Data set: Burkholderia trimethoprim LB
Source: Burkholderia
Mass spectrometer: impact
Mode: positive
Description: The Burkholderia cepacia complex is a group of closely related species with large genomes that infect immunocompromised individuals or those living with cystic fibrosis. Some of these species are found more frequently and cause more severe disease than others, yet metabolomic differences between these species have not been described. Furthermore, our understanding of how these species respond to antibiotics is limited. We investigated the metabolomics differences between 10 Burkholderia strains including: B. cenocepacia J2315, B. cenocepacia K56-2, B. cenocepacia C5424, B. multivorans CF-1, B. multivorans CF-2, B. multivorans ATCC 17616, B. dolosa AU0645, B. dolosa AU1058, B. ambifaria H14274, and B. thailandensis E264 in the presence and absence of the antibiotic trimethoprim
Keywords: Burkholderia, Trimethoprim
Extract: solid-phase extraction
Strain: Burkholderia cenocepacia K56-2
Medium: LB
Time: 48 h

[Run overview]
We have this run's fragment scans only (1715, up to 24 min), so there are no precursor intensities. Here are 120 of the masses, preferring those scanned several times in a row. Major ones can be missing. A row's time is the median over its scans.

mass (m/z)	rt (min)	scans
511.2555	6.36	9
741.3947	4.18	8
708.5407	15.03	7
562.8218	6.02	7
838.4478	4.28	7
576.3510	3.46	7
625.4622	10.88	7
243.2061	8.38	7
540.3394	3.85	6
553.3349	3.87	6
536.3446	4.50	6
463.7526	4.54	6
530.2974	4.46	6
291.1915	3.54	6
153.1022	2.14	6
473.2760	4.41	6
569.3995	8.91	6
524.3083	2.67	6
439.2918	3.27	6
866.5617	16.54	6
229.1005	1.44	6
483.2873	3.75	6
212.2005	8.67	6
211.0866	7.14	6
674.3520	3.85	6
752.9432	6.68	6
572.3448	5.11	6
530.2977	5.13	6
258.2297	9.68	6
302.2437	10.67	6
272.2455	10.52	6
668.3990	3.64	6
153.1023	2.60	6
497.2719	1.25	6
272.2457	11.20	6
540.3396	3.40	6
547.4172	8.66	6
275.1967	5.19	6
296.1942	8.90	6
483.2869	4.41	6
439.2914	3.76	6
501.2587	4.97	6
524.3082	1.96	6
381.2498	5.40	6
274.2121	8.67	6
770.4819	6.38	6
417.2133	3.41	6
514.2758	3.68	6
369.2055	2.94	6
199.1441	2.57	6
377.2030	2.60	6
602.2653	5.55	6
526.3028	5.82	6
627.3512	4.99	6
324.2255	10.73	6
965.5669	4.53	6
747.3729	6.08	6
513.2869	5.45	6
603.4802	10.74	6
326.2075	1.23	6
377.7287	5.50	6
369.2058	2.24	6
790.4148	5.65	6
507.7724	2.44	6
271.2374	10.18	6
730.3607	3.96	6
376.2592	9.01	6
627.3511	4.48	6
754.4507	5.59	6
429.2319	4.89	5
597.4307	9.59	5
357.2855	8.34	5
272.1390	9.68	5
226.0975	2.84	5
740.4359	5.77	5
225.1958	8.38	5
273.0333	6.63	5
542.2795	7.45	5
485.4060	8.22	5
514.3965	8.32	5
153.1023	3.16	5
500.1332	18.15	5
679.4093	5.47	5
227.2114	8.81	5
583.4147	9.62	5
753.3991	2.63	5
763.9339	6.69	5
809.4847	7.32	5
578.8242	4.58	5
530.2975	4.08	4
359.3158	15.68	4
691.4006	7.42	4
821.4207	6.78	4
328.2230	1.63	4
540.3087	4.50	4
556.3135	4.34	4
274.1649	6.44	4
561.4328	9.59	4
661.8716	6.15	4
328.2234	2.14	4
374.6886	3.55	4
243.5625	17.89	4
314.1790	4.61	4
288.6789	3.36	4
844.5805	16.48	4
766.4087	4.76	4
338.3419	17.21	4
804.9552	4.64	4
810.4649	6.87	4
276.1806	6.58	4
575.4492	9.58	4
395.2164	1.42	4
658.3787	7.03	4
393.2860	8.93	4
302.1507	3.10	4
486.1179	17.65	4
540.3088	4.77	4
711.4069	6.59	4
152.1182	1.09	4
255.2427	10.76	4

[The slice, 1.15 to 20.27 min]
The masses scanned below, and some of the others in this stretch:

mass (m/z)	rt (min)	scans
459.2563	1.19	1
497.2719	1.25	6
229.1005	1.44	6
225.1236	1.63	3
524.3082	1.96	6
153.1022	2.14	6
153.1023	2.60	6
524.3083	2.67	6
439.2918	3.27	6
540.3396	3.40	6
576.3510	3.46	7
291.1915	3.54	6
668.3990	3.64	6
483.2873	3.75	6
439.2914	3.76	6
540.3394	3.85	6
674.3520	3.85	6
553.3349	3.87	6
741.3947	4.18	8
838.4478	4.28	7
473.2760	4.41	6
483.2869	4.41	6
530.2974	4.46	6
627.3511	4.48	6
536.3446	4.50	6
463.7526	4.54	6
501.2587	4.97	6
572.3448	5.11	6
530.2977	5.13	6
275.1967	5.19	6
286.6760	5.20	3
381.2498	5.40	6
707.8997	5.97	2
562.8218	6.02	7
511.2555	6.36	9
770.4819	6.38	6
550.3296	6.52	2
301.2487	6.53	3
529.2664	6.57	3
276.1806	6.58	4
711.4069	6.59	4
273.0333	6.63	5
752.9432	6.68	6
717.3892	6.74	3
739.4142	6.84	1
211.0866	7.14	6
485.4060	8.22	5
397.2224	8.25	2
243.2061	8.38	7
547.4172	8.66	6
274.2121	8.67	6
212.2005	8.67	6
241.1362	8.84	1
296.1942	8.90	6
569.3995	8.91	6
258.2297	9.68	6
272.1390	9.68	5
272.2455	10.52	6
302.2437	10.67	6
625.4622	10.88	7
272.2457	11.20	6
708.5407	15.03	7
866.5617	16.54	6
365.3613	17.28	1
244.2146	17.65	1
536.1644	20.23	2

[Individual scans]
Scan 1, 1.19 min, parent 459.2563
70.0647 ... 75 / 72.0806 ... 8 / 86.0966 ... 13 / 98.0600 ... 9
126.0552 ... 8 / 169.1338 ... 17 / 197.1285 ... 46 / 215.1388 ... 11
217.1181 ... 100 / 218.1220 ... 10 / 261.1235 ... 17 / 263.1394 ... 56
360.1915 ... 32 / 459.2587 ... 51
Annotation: By mass alone: 169.1338 C9H17N2O+, 126.0552 C6H8NO2+, 98.0600 C5H8NO+, 86.0966 C5H12N+, 72.0806 C4H10N+, 70.0647 C4H8N+. Often a marker: 70.0647 (proline immonium); isomers are possible. Candidate ion formulas, none certain: C19H35N6O7+ 0.08.

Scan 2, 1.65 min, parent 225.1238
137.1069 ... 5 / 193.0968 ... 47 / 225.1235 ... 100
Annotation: Likely formula C11H16N2O3 ([M+H]+, ion C11H17N2O3+). This scan alone may not settle the call. Estimated probability 0.85.
Peak assignments:
- 137.1069 = C8H13N2+ loss of C3H4O3
- 193.0968 = C10H13N2O2+ loss of CH4O
- 225.1235 = C11H17N2O3+ precursor

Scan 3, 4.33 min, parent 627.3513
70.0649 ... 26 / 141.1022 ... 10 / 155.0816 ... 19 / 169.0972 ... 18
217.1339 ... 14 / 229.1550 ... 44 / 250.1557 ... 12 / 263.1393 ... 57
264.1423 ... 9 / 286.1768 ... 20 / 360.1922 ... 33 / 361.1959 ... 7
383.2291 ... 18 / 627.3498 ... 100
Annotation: Likely formula C32H46N6O7 ([M+H]+, ion C32H47N6O7+). Estimated probability 0.92. Likely class: Polypeptides.
Peak assignments:
- 70.0649 = C4H8N+
- 141.1022 = C7H13N2O+
- 155.0816 = C7H11N2O2+
- 169.0972 = C8H13N2O2+
- 217.1339 = C13H17N2O+
- 229.1550 = C11H21N2O3+
- 263.1393 = C14H19N2O3+
- 286.1768 = C13H24N3O4+
- 360.1922 = C19H26N3O4+
- 383.2291 = C18H31N4O5+
- 627.3498 = C32H47N6O7+ precursor
Structure candidates for C32H46N6O7 [M+H]+, most likely first:
- Isoleucine, L-prolyl-phenylalanyl-prolylglycyl-prolyl-, CCC(C)C(NC(=O)C1CCCN1C(=O)CNC(=O)C1CCCN1C(=O)C(Cc1ccccc1)NC(=O)C1CCCN1)C(=O)O (6%)
- CC(N)C(=O)N1CCCC1C(=O)NC(C(=O)N1CCCC1C(=O)N1CCCC1C(=O)NC(Cc1ccccc1)C(=O)O)C(C)C (in silico) (6%)
- none of these (88%)

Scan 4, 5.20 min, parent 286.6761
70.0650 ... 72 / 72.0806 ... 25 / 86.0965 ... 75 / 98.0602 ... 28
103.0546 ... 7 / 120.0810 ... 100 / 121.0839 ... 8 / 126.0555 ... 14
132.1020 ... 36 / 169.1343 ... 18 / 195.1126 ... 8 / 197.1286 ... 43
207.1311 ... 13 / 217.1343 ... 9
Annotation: By mass alone: 86.0965 C5H12N+, 72.0806 C4H10N+, 70.0650 C4H8N+. Often a marker: 86.0965 (leucine or isoleucine immonium), 70.0650 (proline immonium); isomers are possible.

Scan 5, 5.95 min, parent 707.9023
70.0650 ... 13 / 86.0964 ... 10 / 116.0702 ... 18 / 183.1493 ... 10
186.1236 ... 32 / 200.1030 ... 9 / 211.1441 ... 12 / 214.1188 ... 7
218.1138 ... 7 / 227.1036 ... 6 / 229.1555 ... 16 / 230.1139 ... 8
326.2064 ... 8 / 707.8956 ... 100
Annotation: By mass alone: 116.0702 C5H10NO2+, 86.0964 C5H12N+, 70.0650 C4H8N+. Often a marker: 86.0964 (leucine or isoleucine immonium), 70.0650 (proline immonium); isomers are possible.

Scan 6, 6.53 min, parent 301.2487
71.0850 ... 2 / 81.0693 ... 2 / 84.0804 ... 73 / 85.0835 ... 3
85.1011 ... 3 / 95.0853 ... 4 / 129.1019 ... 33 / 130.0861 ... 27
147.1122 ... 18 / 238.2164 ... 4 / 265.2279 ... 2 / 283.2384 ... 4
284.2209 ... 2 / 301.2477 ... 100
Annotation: [M+H]+ of C16H32N2O3; best candidate, uncertain: Lys-C10:0, CCCCCCCCCC(=O)NC(CCCCN)C(=O)O. Estimated probability 0.66. Likely class: Carboxylic acids and derivatives.
Peak assignments:
- 84.0804 = C5H10N+
- 95.0853 = C7H11+
- 129.1019 = C6H13N2O+
- 130.0861 = C6H12NO2+
- 147.1122 = C6H15N2O2+
- 238.2164 = C15H28NO+ loss of CH5NO2
- 283.2384 = C16H31N2O2+ loss of H2O
- 301.2477 = C16H33N2O3+ precursor
Structure candidates for C16H32N2O3 [M+H]+, most likely first:
- Lys-C10:0, CCCCCCCCCC(=O)NC(CCCCN)C(=O)O (66%)
- none of these (34%)

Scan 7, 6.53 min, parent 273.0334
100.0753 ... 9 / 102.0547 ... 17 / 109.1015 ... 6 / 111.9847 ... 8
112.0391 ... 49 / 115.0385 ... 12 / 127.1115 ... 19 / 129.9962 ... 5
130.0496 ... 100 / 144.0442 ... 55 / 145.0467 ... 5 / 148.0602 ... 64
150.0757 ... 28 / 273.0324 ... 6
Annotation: Best ion formula, uncertain: C13H9N2O3S+.

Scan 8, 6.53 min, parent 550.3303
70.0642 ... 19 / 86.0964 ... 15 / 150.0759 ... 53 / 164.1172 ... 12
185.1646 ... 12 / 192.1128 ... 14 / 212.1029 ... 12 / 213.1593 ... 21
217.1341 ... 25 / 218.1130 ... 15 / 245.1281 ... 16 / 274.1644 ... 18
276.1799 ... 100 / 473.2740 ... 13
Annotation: By mass alone: 86.0964 C5H12N+. Often a marker: 86.0964 (leucine or isoleucine immonium); isomers are possible. Candidate ion formulas, none certain: C29H48N3O5S+ 0.15.

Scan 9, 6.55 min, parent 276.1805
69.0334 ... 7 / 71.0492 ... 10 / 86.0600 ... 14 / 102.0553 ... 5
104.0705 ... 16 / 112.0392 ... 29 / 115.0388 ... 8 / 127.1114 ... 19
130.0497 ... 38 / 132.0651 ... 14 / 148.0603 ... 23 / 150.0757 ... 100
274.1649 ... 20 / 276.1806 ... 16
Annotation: Best ion formula, uncertain: C13H26NO5+. Estimated probability 0.82.
Peak assignments:
- 69.0334 = C4H5O+
- 71.0492 = C4H7O+
- 86.0600 = C4H8NO+
- 102.0553 = C4H8NO2+
- 104.0705 = C4H10NO2+
- 112.0392 = C5H6NO2+
- 115.0388 = C5H7O3+
- 127.1114 = C8H15O+
- 130.0497 = C5H8NO3+
- 132.0651 = C5H10NO3+
- 148.0603 = C5H10NO4+
- 150.0757 = C5H12NO4+
- 276.1806 = C13H26NO5+ precursor

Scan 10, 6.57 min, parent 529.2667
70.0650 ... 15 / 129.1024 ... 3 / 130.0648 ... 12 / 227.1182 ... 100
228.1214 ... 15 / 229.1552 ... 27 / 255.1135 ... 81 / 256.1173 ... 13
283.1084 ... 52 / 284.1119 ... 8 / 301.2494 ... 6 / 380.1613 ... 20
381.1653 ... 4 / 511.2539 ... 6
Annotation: Best ion formula, uncertain: C27H37N4O7+. This ion alone may not settle the call. Estimated probability 0.72.
Peak assignments:
- 70.0650 = C4H8N+
- 130.0648 = C9H8N+
- 227.1182 = C14H15N2O+
- 229.1552 = C11H21N2O3+
- 255.1135 = C15H15N2O2+
- 283.1084 = C16H15N2O3+
- 511.2539 = C27H35N4O6+ loss of H2O

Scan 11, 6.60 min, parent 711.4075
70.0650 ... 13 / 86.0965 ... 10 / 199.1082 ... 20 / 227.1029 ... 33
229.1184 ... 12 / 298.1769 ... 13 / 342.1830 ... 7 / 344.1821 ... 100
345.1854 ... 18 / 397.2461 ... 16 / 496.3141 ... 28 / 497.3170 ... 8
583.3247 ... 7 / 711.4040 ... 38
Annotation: By mass alone: 86.0965 C5H12N+, 70.0650 C4H8N+.

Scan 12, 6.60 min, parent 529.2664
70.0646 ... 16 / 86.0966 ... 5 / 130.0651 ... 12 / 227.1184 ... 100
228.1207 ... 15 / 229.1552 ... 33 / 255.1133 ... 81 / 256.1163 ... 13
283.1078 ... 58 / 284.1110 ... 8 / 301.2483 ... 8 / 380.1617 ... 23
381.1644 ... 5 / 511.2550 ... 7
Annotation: Best ion formula, uncertain: C27H37N4O7+. This ion alone may not settle the call. Estimated probability 0.83.
Peak assignments:
- 70.0646 = C4H8N+
- 86.0966 = C5H12N+
- 130.0651 = C9H8N+
- 227.1184 = C14H15N2O+
- 229.1552 = C11H21N2O3+
- 255.1133 = C15H15N2O2+
- 283.1078 = C16H15N2O3+
- 511.2550 = C27H35N4O6+ loss of H2O

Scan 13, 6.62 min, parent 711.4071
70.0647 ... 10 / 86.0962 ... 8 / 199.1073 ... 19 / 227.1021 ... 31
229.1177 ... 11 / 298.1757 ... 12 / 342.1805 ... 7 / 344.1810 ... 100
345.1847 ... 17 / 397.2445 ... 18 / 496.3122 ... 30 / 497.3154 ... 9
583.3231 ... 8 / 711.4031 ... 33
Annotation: By mass alone: 86.0962 C5H12N+, 70.0647 C4H8N+.

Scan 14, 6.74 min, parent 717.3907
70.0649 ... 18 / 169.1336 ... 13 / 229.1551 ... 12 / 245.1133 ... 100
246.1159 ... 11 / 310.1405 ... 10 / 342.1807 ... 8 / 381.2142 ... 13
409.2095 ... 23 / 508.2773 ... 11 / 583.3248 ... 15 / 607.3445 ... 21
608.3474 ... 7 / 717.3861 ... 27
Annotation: By mass alone: 169.1336 C9H17N2O+, 70.0649 C4H8N+. Often a marker: 70.0649 (proline immonium); isomers are possible.

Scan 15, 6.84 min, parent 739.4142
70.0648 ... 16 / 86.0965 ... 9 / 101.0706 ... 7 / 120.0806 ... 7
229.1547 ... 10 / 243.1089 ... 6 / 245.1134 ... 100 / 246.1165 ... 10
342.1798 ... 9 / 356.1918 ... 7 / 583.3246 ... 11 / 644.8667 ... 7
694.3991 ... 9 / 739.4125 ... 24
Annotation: By mass alone: 120.0806 C8H10N+, 101.0706 C4H9N2O+, 86.0965 C5H12N+, 70.0648 C4H8N+. Often a marker: 70.0648 (proline immonium); isomers are possible.

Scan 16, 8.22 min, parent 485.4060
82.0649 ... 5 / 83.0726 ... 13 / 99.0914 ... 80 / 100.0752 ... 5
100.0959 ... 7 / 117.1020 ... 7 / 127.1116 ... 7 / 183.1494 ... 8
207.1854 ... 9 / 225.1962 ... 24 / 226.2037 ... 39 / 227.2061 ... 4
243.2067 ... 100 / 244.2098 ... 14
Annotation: The ion at 243.2067 would be the monomer if this is a proton-bound dimer. By mass alone: 127.1116 C8H15O+, 117.1020 C5H13N2O+, 99.0914 C5H11N2+. Candidate ion formulas, none certain: C26H53N4O4+ 0.10.

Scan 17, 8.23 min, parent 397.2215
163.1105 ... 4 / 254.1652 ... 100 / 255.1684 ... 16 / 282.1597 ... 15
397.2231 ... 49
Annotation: Likely formula C22H28N4O3 ([M+H]+, ion C22H29N4O3+). Estimated probability 0.89. Likely class: Carboxylic acids and derivatives.
Peak assignments:
- 254.1652 = C16H20N3+
- 282.1597 = C17H20N3O+
- 397.2231 = C22H29N4O3+ precursor

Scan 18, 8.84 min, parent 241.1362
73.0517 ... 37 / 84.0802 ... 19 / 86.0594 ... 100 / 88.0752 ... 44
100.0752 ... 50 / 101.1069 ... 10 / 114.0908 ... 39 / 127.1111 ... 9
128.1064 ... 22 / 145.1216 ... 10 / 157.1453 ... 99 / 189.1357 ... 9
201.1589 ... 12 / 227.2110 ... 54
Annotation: By mass alone: 101.1069 C5H13N2+, 88.0752 C4H10NO+, 86.0594 C4H8NO+, 84.0802 C5H10N+. Often a marker: 84.0802 (lysine or pipecolate immonium); isomers are possible.

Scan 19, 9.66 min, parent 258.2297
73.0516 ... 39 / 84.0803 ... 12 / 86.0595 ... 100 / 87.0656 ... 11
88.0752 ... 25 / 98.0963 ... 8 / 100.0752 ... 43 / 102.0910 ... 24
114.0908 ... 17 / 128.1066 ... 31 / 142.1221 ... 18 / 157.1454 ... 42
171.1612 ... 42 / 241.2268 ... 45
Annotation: No confident match or formula.

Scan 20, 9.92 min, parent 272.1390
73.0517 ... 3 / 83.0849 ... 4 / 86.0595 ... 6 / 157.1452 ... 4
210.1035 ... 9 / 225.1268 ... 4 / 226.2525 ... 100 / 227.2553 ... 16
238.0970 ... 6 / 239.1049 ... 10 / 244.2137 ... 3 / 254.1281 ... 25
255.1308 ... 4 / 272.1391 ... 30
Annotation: Composition C15H18N3O2+; not identified further. This scan alone may not settle the call. Some main peaks are unassigned, so the spectrum may be mixed.

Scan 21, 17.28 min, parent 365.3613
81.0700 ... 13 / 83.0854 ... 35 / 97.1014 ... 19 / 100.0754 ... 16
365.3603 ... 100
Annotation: Best ion formula, uncertain: C24H46NO+. What was isolated is the M+1 isotope of that ion. Estimated probability 0.61.

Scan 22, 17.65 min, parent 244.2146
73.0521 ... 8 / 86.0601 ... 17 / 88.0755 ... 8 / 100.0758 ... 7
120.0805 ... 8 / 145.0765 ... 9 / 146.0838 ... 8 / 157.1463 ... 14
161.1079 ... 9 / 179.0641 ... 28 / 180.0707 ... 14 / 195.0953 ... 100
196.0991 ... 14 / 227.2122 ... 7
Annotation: Unknown.

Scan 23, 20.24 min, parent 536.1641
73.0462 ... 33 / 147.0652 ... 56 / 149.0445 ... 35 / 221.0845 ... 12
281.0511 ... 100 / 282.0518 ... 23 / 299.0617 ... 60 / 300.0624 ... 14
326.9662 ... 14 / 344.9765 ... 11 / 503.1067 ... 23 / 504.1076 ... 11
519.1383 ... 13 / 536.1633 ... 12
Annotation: Neutral losses: NH3 to 519.1383. By mass alone: 149.0445 C5H9O5+, 147.0652 C6H11O4+.

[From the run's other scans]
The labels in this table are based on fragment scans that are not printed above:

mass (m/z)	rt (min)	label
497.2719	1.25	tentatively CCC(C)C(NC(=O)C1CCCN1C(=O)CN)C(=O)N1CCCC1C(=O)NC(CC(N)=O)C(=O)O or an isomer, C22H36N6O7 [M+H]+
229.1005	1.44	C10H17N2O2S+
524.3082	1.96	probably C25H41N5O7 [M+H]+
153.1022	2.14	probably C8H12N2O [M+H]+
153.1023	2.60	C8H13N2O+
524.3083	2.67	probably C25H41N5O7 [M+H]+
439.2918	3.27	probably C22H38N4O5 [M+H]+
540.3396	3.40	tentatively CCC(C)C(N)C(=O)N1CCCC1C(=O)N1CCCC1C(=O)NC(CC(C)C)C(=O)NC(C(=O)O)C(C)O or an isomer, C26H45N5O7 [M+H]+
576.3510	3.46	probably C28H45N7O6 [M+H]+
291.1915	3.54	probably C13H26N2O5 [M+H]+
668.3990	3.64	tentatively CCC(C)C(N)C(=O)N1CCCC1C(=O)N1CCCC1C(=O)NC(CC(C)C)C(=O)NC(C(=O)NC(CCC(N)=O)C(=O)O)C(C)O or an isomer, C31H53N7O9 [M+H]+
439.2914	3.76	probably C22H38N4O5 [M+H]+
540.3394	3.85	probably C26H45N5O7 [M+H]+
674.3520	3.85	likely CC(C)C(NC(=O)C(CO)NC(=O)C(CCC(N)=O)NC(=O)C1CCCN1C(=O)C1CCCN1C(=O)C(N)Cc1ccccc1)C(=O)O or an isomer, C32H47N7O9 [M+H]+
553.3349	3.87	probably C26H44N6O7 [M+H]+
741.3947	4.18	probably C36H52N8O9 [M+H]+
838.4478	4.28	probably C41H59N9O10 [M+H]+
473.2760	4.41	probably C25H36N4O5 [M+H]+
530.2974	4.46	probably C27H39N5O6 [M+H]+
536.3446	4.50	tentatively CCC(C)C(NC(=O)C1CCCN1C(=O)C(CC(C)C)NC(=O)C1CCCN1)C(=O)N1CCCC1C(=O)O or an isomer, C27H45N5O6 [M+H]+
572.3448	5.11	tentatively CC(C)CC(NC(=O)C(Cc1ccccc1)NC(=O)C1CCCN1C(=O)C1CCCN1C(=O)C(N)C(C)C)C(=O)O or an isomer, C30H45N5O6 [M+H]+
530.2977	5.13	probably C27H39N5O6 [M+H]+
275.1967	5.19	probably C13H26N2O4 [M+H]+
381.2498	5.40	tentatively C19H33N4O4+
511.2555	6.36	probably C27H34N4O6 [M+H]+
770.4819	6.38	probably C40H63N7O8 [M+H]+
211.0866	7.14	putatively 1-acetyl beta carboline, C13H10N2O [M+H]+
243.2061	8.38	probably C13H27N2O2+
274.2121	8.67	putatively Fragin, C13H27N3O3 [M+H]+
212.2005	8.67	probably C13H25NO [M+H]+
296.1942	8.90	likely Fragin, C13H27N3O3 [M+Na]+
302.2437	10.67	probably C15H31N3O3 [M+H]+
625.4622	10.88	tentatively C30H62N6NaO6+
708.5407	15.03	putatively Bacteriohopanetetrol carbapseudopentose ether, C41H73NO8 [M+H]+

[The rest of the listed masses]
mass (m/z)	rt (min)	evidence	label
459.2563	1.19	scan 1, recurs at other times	no label (perhaps background, or a peak's tail)
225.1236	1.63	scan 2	probably C11H16N2O3 [M+H]+
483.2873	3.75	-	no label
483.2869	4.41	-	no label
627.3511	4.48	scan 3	probably C32H46N6O7 [M+H]+
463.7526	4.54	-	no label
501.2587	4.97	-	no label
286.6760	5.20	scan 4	no label
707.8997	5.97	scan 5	no label
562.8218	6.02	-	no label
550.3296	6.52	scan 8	no label
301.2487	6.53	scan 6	tentatively Lys-C10:0, C16H32N2O3 [M+H]+
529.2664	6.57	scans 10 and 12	tentatively C27H37N4O7+
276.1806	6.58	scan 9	tentatively C13H26NO5+
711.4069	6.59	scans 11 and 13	no label
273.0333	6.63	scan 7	tentatively C13H9N2O3S+
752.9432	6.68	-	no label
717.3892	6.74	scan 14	no label
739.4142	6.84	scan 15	no label
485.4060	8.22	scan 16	no label
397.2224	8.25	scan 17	probably C22H28N4O3 [M+H]+
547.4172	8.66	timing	probably [2M+H]+ of the molecule that gives 274.2121 (putatively Fragin)
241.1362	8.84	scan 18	no label
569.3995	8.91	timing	probably [2M+Na]+ of the molecule that gives 296.1942 (likely Fragin)
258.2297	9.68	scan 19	no label
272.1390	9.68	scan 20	probably C15H18N3O2+ (the spectrum may be mixed)
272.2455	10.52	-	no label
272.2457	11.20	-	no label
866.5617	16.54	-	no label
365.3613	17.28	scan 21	perhaps an isotope peak of C24H46NO+
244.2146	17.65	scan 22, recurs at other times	no label (perhaps background, or a peak's tail)
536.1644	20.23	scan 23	no label

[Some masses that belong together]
- At 8.67 min, 2 masses probably come from one molecule, putatively Fragin (C13H27N3O3): 274.2121 [M+H]+ and 547.4172 [2M+H]+.
- At 8.90 min, 2 masses probably come from one molecule, likely Fragin (C13H27N3O3): 296.1942 [M+Na]+ and 569.3995 [2M+Na]+.